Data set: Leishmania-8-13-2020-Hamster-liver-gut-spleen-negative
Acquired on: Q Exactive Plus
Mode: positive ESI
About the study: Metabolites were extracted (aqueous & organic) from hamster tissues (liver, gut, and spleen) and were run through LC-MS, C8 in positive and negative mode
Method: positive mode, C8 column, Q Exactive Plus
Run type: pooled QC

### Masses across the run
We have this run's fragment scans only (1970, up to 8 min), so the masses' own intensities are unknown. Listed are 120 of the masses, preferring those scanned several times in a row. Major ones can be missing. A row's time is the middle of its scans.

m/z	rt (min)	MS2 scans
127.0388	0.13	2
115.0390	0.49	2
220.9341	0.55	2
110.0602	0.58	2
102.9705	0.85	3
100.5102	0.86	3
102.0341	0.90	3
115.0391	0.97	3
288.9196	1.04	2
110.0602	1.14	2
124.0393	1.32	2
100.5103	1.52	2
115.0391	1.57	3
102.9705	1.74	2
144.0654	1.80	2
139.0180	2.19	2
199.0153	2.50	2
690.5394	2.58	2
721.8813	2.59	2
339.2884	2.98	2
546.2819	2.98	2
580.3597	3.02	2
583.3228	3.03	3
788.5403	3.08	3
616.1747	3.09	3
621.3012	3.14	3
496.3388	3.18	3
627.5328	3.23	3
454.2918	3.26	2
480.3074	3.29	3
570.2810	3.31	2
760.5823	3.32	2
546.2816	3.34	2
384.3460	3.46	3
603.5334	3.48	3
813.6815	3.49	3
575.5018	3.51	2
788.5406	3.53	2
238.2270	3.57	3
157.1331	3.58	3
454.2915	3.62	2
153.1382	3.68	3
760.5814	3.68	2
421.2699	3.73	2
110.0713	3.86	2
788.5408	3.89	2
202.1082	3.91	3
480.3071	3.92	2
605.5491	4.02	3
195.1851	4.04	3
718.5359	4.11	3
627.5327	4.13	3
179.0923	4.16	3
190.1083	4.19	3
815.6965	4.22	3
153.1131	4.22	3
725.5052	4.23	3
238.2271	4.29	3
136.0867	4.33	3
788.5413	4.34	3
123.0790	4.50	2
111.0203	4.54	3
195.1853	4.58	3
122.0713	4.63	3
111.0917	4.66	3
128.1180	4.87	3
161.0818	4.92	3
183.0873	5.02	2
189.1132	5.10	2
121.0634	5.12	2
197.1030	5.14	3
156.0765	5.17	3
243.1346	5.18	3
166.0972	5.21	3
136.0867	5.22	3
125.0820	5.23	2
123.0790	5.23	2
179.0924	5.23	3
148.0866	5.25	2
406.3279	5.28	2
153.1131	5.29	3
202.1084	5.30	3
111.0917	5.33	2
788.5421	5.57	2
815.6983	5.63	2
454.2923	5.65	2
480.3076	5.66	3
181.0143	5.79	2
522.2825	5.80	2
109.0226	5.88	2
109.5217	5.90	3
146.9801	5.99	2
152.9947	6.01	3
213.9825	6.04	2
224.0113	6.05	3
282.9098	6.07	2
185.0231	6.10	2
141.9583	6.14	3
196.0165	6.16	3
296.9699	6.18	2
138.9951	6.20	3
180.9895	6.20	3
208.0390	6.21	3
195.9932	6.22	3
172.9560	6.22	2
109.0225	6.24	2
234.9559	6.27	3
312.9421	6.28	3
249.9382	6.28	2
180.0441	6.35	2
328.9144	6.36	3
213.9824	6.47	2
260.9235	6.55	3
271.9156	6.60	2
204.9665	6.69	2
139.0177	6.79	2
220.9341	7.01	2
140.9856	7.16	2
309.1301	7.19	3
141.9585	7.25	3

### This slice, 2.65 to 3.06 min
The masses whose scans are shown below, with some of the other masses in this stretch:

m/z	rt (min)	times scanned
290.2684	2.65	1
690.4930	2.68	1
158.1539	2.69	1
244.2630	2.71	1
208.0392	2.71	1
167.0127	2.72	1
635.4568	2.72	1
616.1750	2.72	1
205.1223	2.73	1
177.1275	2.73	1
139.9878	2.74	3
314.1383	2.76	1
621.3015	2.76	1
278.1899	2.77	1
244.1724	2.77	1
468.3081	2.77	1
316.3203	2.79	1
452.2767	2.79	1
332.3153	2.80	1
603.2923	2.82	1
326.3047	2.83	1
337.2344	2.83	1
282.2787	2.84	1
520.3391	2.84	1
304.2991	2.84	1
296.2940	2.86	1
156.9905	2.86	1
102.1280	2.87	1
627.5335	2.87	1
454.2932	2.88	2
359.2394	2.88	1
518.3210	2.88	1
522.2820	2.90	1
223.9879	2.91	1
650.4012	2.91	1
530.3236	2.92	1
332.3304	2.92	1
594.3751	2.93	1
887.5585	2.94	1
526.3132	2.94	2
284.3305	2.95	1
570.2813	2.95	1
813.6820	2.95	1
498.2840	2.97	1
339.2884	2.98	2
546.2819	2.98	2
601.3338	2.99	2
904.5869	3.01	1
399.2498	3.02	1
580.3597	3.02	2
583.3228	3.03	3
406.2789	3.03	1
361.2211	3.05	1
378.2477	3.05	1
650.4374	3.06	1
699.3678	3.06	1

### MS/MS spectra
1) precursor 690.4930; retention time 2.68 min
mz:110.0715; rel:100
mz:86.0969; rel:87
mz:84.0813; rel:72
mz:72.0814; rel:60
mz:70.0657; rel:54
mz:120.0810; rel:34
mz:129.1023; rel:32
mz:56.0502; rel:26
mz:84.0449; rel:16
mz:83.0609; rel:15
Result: By mass alone: 120.0810 C8H10N+, 110.0715 C5H8N3+, 86.0969 C5H12N+, 84.0813 C5H10N+, 84.0449 C4H6NO+, 83.0609 C4H7N2+, 72.0814 C4H10N+, 70.0657 C4H8N+, 56.0502 C3H6N+. Commonly read as 120.0810 (phenylalanine immonium), 110.0715 (histidine immonium), 86.0969 (leucine or isoleucine immonium), though other structures fit.

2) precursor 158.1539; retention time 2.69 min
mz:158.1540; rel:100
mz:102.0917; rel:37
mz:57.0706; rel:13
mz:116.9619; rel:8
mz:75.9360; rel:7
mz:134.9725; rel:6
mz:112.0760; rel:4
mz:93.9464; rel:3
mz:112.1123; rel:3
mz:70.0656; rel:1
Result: C9H20NO+; most likely C9H19NO as [M+H]+. No structure assigned.
Fragment ions: 57.0706 C4H9+; 102.0917 C5H12NO+ loss of C4H8; 112.1123 C7H14N+ loss of C2H6O; 158.1540 C9H20NO+ precursor

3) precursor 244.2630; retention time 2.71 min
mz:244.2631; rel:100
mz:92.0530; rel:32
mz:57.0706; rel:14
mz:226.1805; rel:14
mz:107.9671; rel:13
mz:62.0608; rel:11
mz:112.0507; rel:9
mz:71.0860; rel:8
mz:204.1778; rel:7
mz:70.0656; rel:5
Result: Tentative composition C15H34NO+.

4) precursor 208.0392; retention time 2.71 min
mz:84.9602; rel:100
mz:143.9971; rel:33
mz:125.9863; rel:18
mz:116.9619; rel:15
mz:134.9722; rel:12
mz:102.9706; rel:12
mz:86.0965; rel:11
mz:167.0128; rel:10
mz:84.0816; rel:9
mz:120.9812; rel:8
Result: Probably not a sample metabolite as such: calcium adduct ion, CaC7H10N3O2+.

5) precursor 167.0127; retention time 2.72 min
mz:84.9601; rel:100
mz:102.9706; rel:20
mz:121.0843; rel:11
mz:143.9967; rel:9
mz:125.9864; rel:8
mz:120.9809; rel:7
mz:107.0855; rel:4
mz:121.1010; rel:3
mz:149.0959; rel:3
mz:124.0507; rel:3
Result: Reads as inorganic or metal-containing ion.

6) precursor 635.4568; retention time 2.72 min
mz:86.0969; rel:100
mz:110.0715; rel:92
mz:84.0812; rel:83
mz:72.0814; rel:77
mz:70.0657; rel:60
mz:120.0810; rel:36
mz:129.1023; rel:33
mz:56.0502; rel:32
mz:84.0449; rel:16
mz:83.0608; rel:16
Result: By mass alone: 120.0810 C8H10N+, 110.0715 C5H8N3+, 86.0969 C5H12N+, 84.0812 C5H10N+, 84.0449 C4H6NO+, 83.0608 C4H7N2+, 72.0814 C4H10N+, 70.0657 C4H8N+, 56.0502 C3H6N+. Commonly read as 120.0810 (phenylalanine immonium), 110.0715 (histidine immonium), 86.0969 (leucine or isoleucine immonium), though other structures fit.

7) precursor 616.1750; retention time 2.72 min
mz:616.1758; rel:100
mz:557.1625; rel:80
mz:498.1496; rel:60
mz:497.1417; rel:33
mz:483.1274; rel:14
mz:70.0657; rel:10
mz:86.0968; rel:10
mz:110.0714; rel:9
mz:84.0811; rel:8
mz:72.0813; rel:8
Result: By mass alone: 110.0714 C5H8N3+, 86.0968 C5H12N+, 84.0811 C5H10N+, 72.0813 C4H10N+, 70.0657 C4H8N+.

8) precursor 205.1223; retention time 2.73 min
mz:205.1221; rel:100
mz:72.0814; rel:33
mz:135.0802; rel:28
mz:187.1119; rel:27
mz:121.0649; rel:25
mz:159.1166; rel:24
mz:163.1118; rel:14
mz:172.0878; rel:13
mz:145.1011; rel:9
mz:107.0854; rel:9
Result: Neutral losses: H2O to 187.1119, C2H2O to 163.1118, CH2O2 to 159.1166, C2H4O2 to 145.1011. By mass alone: 159.1166 C12H15+, 145.1011 C11H13+, 107.0854 C8H11+, 72.0814 C4H10N+.

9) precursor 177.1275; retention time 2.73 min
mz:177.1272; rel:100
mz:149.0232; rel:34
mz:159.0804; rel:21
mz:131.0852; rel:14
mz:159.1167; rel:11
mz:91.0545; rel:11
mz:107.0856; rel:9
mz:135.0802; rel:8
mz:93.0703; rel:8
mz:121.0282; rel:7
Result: The ion is C12H17O+.
Fragment ions: 91.0545 C7H7+ loss of C5H10O; 93.0703 C7H9+ loss of C5H8O; 107.0856 C8H11+ loss of C4H6O; 131.0852 C10H11+ loss of C2H6O; 135.0802 C9H11O+ loss of C3H6; 159.1167 C12H15+ loss of H2O; 177.1272 C12H17O+ precursor

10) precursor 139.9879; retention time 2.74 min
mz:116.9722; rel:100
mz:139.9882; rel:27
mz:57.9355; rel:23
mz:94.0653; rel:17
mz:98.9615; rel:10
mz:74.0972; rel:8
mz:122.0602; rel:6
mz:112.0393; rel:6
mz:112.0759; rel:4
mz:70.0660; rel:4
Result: No confident match or formula.

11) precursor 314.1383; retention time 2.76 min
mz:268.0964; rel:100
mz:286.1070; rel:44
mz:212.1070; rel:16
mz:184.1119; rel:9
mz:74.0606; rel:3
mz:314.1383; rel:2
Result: The ion is C18H20NO4+. Class: Coumarins and derivatives.
Fragment ions: 184.1119 C13H14N+; 212.1070 C14H14NO+; 268.0964 C16H14NO3+ loss of C2H6O; 286.1070 C16H16NO4+ loss of C2H4; 314.1383 C18H20NO4+ precursor

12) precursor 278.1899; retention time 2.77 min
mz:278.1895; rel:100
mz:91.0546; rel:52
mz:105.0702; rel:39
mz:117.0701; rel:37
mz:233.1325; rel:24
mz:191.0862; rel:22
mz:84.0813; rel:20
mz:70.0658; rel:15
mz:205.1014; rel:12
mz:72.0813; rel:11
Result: Formula C20H23N, ion [M+H]+. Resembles Amitriptyline (CN(C)CCC=C1c2ccccc2CCc2ccccc21) but not peak for peak; possibly an isomer. Compound class: Benzenoids > Dibenzocycloheptenes.
Fragment ions: 84.0813 C5H10N+; 91.0546 C7H7+; 105.0702 C8H9+; 117.0701 C9H9+; 191.0862 C15H11+ loss of C5H13N; 205.1014 C16H13+ loss of C4H11N; 233.1325 C18H17+ loss of C2H7N; 278.1895 C20H24N+ precursor

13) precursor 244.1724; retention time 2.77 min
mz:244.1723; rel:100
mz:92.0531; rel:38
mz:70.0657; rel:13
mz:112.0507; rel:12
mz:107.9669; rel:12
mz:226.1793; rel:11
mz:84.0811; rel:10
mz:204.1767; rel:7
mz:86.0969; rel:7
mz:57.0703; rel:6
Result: By mass alone: 86.0969 C5H12N+, 84.0811 C5H10N+, 70.0657 C4H8N+, 57.0703 C4H9+. Commonly read as 86.0969 (leucine or isoleucine immonium), 84.0811 (lysine or pipecolate immonium), 70.0657 (proline immonium), though other structures fit.

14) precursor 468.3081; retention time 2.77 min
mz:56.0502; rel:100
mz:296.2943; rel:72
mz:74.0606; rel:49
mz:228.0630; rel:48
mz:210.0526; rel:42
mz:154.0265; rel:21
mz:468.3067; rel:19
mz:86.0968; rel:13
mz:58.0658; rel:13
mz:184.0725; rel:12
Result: Tentative composition C22H47NO7P+. This spectrum alone may not be enough to confirm it.
Fragment ions: 56.0502 C3H6N+; 58.0658 C3H8N+; 74.0606 C3H8NO+; 86.0968 C5H12N+; 154.0265 C3H9NO4P+; 210.0526 C6H13NO5P+; 228.0630 C6H15NO6P+; 296.2943 C19H38NO+; 468.3067 C22H47NO7P+ precursor

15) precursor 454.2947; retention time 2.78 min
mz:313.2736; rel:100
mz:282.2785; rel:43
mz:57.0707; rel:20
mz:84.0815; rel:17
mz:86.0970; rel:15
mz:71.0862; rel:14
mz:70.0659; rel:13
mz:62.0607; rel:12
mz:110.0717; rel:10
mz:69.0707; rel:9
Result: By mass alone: 110.0717 C5H8N3+, 86.0970 C5H12N+, 84.0815 C5H10N+, 71.0862 C5H11+, 70.0659 C4H8N+, 69.0707 C5H9+, 62.0607 C2H8NO+, 57.0707 C4H9+. Commonly read as 84.0815 (lysine or pipecolate immonium), though other structures fit.

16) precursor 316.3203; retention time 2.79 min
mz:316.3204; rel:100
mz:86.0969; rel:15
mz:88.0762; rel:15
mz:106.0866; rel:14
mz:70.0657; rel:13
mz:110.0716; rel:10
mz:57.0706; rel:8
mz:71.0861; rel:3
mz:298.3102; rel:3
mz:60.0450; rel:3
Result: The ion is C19H42NO2+.
Fragment ions: 57.0706 C4H9+; 71.0861 C5H11+; 298.3102 C19H40NO+ loss of H2O; 316.3204 C19H42NO2+ precursor

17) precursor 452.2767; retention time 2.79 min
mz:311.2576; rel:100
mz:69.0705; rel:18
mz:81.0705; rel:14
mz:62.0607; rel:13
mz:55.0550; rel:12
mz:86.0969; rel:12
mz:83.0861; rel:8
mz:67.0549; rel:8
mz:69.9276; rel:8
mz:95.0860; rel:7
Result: LPE 16:1, C21H42NO7P, [M+H]+; lysophosphatidylethanolamine by its class-specific fragments.
Fragment ions: 55.0550 C4H7+; 62.0607 C2H8NO+; 67.0549 C5H7+; 69.0705 C5H9+; 81.0705 C6H9+; 83.0861 C6H11+; 95.0860 C7H11+; 311.2576 C19H35O3+

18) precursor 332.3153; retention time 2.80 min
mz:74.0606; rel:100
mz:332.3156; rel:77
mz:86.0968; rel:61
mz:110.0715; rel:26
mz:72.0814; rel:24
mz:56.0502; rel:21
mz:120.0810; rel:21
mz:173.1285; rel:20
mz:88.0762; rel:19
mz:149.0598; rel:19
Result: Tentative composition C19H42NO3+.
Fragment ions: 56.0502 C3H6N+; 72.0814 C4H10N+; 74.0606 C3H8NO+; 86.0968 C5H12N+; 88.0762 C4H10NO+; 332.3156 C19H42NO3+ precursor

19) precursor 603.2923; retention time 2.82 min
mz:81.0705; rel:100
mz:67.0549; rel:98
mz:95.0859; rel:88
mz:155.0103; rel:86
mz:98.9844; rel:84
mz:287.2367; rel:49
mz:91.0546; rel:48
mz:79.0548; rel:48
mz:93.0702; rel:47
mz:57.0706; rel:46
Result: By mass alone: 95.0859 C7H11+, 93.0702 C7H9+, 91.0546 C7H7+, 81.0705 C6H9+, 79.0548 C6H7+, 67.0549 C5H7+, 57.0706 C4H9+. Commonly read as 91.0546 (benzyl or tropylium), though other structures fit.

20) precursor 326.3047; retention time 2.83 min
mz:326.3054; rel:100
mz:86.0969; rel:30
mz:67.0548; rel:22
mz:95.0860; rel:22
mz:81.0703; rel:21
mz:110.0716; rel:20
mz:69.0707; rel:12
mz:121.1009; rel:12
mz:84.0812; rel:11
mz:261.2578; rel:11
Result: The ion is C20H40NO2+.
Fragment ions: 67.0548 C5H7+; 69.0707 C5H9+; 81.0703 C6H9+; 84.0812 C5H10N+; 86.0969 C5H12N+; 95.0860 C7H11+; 121.1009 C9H13+; 261.2578 C19H33+; 326.3054 C20H40NO2+ precursor

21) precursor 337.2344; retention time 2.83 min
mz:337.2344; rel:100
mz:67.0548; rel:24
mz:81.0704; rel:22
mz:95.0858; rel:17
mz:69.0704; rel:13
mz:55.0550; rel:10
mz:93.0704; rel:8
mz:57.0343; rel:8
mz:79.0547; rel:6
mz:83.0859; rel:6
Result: By mass alone: 95.0858 C7H11+, 93.0704 C7H9+, 83.0859 C6H11+, 81.0704 C6H9+, 79.0547 C6H7+, 69.0704 C5H9+, 67.0548 C5H7+, 57.0343 C3H5O+, 55.0550 C4H7+.

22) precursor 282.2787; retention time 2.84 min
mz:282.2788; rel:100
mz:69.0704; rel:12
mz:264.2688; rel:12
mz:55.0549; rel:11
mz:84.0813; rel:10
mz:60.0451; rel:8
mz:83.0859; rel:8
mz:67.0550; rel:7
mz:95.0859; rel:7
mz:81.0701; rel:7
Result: The ion is C18H36NO+.
Fragment ions: 55.0549 C4H7+; 60.0451 C2H6NO+; 67.0550 C5H7+; 69.0704 C5H9+; 81.0701 C6H9+; 83.0859 C6H11+; 84.0813 C5H10N+; 95.0859 C7H11+; 264.2688 C18H34N+ loss of H2O; 282.2788 C18H36NO+ precursor

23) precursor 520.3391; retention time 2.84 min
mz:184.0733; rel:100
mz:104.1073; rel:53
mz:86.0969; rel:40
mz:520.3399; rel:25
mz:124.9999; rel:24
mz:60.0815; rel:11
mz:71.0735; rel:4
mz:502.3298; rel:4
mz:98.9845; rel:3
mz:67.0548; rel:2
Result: Lipid: LPC 18:2 (C26H50NO7P, [M+H]+).
Fragment ions: 60.0815 C3H10N+; 86.0969 C5H12N+; 104.1073 C5H14NO+; 124.9999 C2H6O4P+; 184.0733 C5H15NO4P+; 502.3298 C26H49NO6P+ loss of H2O; 520.3399 C26H51NO7P+ precursor

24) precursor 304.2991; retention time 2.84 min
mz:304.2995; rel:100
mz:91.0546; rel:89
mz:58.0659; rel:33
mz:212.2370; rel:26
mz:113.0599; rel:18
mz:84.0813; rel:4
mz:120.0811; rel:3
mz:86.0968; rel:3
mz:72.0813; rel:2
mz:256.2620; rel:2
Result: Benzododecinium, CCCCCCCCCCCC[N+](C)(C)Cc1ccccc1 or a close isomer (C21H38N, [M]+). Class: Benzene and substituted derivatives.
Fragment ions: 58.0659 C3H8N+; 84.0813 C5H10N+; 91.0546 C7H7+; 212.2370 C14H30N+ loss of C7H8; 304.2995 C21H38N+ precursor

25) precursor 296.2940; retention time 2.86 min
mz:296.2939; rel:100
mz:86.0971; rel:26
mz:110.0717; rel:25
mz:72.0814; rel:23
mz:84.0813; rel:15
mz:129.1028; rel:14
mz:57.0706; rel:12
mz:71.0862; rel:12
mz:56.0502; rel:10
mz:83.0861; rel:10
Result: Tentative composition C19H38NO+.
Fragment ions: 56.0502 C3H6N+; 57.0706 C4H9+; 71.0862 C5H11+; 72.0814 C4H10N+; 83.0861 C6H11+; 84.0813 C5H10N+; 86.0971 C5H12N+; 296.2939 C19H38NO+ precursor

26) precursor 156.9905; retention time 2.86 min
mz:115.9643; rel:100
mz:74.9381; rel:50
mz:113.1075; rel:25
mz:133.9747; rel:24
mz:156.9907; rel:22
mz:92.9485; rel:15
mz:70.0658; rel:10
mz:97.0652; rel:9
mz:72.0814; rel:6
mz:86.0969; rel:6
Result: Not annotated.

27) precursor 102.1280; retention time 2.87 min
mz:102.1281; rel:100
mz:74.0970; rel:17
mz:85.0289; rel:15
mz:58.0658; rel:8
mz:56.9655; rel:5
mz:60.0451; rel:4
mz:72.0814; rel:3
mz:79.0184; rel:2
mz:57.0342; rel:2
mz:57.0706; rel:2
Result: C6H16N+; most likely C6H15N as [M+H]+. No structure assigned.

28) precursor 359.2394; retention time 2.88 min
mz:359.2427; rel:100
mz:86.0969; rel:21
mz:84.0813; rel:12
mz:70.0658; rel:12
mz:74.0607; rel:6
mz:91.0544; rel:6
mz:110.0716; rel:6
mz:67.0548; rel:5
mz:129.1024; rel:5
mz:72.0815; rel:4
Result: Ranked ion formulas (unconfirmed): C15H31N6O4+, score 0.60. Top candidate: [M+H]+ of C15H30N6O4. Assuming C15H31N6O4+: assigned product ions: 129.1024 C6H13N2O+, 110.0716 C5H8N3+, 91.0544 C7H7+, 86.0969 C5H12N+, 84.0813 C5H10N+, 74.0607 C3H8NO+, 72.0815 C4H10N+, 70.0658 C4H8N+, 67.0548 C5H7+.

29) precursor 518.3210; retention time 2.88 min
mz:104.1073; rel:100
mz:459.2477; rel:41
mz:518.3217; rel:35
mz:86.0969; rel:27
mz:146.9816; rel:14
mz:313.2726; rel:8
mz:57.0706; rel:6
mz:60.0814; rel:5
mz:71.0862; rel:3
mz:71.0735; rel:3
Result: LPC 16:0, C24H50NO7P, [M+Na]+ (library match). Class: lysophosphatidylcholine.
Fragment ions: 57.0706 C4H9+; 60.0814 C3H10N+; 71.0862 C5H11+; 86.0969 C5H12N+; 104.1073 C5H14NO+; 146.9816 C2H5NaO4P+; 459.2477 C21H41NaO7P+ loss of C3H9N; 518.3217 C24H50NNaO7P+ precursor

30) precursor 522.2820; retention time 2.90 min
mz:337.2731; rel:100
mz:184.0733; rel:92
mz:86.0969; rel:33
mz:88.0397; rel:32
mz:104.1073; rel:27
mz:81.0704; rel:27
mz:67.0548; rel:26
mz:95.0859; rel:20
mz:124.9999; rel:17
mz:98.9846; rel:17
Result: Tentative composition C24H45NO9P+. Class: Glycerophospholipids.
Fragment ions: 67.0548 C5H7+; 81.0704 C6H9+; 86.0969 C5H12N+; 88.0397 C3H6NO2+; 95.0859 C7H11+; 98.9846 H4O4P+; 104.1073 C5H14NO+; 124.9999 C2H6O4P+; 184.0733 C5H15NO4P+

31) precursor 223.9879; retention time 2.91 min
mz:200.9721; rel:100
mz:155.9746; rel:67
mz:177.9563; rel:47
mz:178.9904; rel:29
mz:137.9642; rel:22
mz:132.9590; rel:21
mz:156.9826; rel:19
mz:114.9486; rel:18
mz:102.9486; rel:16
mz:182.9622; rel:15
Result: Reads as inorganic or metal-containing ion.

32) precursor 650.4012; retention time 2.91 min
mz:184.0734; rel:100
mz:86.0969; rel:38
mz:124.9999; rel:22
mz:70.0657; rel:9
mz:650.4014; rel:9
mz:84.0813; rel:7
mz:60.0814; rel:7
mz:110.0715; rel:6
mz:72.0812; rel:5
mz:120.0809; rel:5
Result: Lipid PC 24:2;O2 (C32H61NO10P, [M]+); chains and positions are not fixed.
Fragment ions: 60.0814 C3H10N+; 70.0657 C4H8N+; 72.0812 C4H10N+; 84.0813 C5H10N+; 86.0969 C5H12N+; 120.0809 C8H10N+; 124.9999 C2H6O4P+; 184.0734 C5H15NO4P+; 650.4014 C32H61NO10P+ precursor

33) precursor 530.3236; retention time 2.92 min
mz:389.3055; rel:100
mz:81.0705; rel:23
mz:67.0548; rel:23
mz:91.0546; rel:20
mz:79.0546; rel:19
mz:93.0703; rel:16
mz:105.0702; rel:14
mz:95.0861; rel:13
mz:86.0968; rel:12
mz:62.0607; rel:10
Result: Lipid: LPE 22:4 (C27H48NO7P, [M+H]+). The chain is known only by its carbons and double bonds.
Fragment ions: 62.0607 C2H8NO+; 67.0548 C5H7+; 79.0546 C6H7+; 81.0705 C6H9+; 91.0546 C7H7+; 93.0703 C7H9+; 95.0861 C7H11+; 105.0702 C8H9+; 389.3055 C25H41O3+

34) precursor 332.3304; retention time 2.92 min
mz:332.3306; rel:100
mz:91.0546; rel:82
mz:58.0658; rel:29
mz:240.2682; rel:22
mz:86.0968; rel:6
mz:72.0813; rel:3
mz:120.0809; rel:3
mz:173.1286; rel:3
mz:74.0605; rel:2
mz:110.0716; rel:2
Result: Benzyl-dimethyl-tetradecylammonium, CCCCCCCCCCCCCC[N+](C)(C)Cc1ccccc1 or a close isomer (C23H42N, [M]+). Class: Benzene and substituted derivatives.
Fragment ions: 58.0658 C3H8N+; 86.0968 C5H12N+; 91.0546 C7H7+; 240.2682 C16H34N+ loss of C7H8; 332.3306 C23H42N+ precursor

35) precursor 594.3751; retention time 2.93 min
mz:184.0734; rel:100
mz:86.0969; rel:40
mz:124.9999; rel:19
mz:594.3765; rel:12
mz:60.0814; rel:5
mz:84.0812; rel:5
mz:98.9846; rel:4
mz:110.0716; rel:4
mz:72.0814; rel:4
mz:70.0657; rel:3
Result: Likely the lipid PC 21:1;O (C29H57NO9P, [M]+).
Fragment ions: 60.0814 C3H10N+; 84.0812 C5H10N+; 86.0969 C5H12N+; 124.9999 C2H6O4P+; 184.0734 C5H15NO4P+; 594.3765 C29H57NO9P+ precursor

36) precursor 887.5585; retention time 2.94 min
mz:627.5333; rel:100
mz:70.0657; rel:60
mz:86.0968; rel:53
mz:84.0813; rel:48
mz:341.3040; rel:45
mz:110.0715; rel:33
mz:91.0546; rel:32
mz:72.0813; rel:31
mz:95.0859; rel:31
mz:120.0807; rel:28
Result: By mass alone: 120.0807 C8H10N+, 110.0715 C5H8N3+, 95.0859 C7H11+, 91.0546 C7H7+, 86.0968 C5H12N+, 84.0813 C5H10N+, 72.0813 C4H10N+, 70.0657 C4H8N+. Commonly read as 120.0807 (phenylalanine immonium), 110.0715 (histidine immonium), 91.0546 (benzyl or tropylium), though other structures fit.

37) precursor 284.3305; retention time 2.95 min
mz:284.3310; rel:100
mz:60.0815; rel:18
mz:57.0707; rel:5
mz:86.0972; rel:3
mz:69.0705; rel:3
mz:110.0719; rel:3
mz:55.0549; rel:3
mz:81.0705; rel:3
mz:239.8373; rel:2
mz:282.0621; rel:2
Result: The ion is C19H42N+.
Fragment ions: 55.0549 C4H7+; 57.0707 C4H9+; 69.0705 C5H9+; 284.3310 C19H42N+ precursor

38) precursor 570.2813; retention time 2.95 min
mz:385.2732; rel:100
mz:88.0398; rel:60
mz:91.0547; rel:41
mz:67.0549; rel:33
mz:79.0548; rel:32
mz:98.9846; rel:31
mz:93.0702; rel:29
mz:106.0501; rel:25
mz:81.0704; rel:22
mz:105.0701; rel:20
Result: The ion is C28H45NO9P+. Class: Glycerophospholipids.
Fragment ions: 67.0549 C5H7+; 79.0548 C6H7+; 81.0704 C6H9+; 88.0398 C3H6NO2+; 91.0547 C7H7+; 93.0702 C7H9+; 98.9846 H4O4P+; 105.0701 C8H9+; 106.0501 C3H8NO3+

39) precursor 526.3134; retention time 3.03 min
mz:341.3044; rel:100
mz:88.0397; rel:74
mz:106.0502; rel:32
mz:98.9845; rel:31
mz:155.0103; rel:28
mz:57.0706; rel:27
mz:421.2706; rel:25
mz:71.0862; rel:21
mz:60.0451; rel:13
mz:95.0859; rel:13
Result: A weak lead: LPS 18:0, C24H48NO9P, [M+H]+.
Fragment ions: 57.0706 C4H9+; 60.0451 C2H6NO+; 71.0862 C5H11+; 88.0397 C3H6NO2+; 95.0859 C7H11+; 98.9845 H4O4P+; 106.0502 C3H8NO3+; 155.0103 C3H8O5P+; 341.3044 C21H41O3+

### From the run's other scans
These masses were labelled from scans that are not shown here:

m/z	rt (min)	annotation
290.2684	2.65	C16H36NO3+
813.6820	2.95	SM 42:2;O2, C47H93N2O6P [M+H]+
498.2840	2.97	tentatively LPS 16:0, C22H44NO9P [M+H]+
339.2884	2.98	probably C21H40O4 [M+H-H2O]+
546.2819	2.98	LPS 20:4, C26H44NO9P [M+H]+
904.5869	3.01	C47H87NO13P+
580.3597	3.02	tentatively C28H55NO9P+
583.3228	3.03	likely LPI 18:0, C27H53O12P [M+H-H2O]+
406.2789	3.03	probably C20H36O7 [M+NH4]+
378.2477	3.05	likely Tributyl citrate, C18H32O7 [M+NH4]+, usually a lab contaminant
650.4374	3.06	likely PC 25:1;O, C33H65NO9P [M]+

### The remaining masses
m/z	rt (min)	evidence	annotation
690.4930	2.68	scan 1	no label
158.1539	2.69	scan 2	probably C9H19NO [M+H]+
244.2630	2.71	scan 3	tentatively C15H34NO+
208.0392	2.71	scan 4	probably a calcium adduct ion
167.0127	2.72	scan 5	probably an inorganic or metal-containing ion
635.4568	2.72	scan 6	no label
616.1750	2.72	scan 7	no label
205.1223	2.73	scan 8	no label
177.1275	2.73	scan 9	C12H17O+
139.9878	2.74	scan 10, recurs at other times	no label (perhaps background, or a peak's tail)
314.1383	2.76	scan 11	C18H20NO4+
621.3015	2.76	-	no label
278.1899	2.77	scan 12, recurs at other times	tentatively Amitriptyline or an isomer, C20H23N [M+H]+ (perhaps background, or a peak's tail)
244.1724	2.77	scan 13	no label
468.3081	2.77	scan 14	tentatively C22H47NO7P+
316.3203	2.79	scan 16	C19H42NO2+
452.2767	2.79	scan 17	LPE 16:1, C21H42NO7P [M+H]+
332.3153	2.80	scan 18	tentatively C19H42NO3+
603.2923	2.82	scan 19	no label
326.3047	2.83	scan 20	C20H40NO2+
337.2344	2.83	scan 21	no label
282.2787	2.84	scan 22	C18H36NO+
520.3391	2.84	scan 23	LPC 18:2, C26H50NO7P [M+H]+
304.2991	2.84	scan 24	Benzododecinium or an isomer, C21H38N [M]+, usually a lab contaminant
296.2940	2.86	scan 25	tentatively C19H38NO+
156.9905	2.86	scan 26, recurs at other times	no label (perhaps background, or a peak's tail)
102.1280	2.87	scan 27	probably C6H15N [M+H]+
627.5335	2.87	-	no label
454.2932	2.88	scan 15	no label
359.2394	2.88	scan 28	no label
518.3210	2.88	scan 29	putatively LPC 16:0, C24H50NO7P [M+Na]+
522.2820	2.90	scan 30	tentatively C24H45NO9P+
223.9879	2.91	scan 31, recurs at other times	probably an inorganic or metal-containing ion (perhaps background, or a peak's tail)
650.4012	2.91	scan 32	PC 24:2;O2, C32H61NO10P [M]+
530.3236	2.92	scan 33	LPE 22:4, C27H48NO7P [M+H]+
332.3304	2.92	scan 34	Benzyl-dimethyl-tetradecylammonium or an isomer, C23H42N [M]+, usually a lab contaminant
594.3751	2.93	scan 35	likely PC 21:1;O, C29H57NO9P [M]+
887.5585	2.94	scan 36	no label
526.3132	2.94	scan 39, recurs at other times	tentatively LPS 18:0, C24H48NO9P [M+H]+ (perhaps background, or a peak's tail)
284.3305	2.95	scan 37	C19H42N+
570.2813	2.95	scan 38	C28H45NO9P+
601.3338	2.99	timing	probably [M+H]+ of the molecule that gives 583.3228 (likely LPI 18:0)
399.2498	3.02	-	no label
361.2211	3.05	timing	probably [M+H]+ of the molecule that gives 378.2477 (likely Tributyl citrate), usually a lab contaminant
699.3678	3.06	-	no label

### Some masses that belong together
- At 3.03 min, 2 masses probably come from one molecule, likely LPI 18:0 (C27H53O12P): 583.3228 [M+H-H2O]+ and 601.3338 [M+H]+.
- At 3.05 min, 2 masses probably come from one molecule, likely Tributyl citrate (C18H32O7), usually a lab contaminant: 378.2477 [M+NH4]+ and 361.2211 [M+H]+.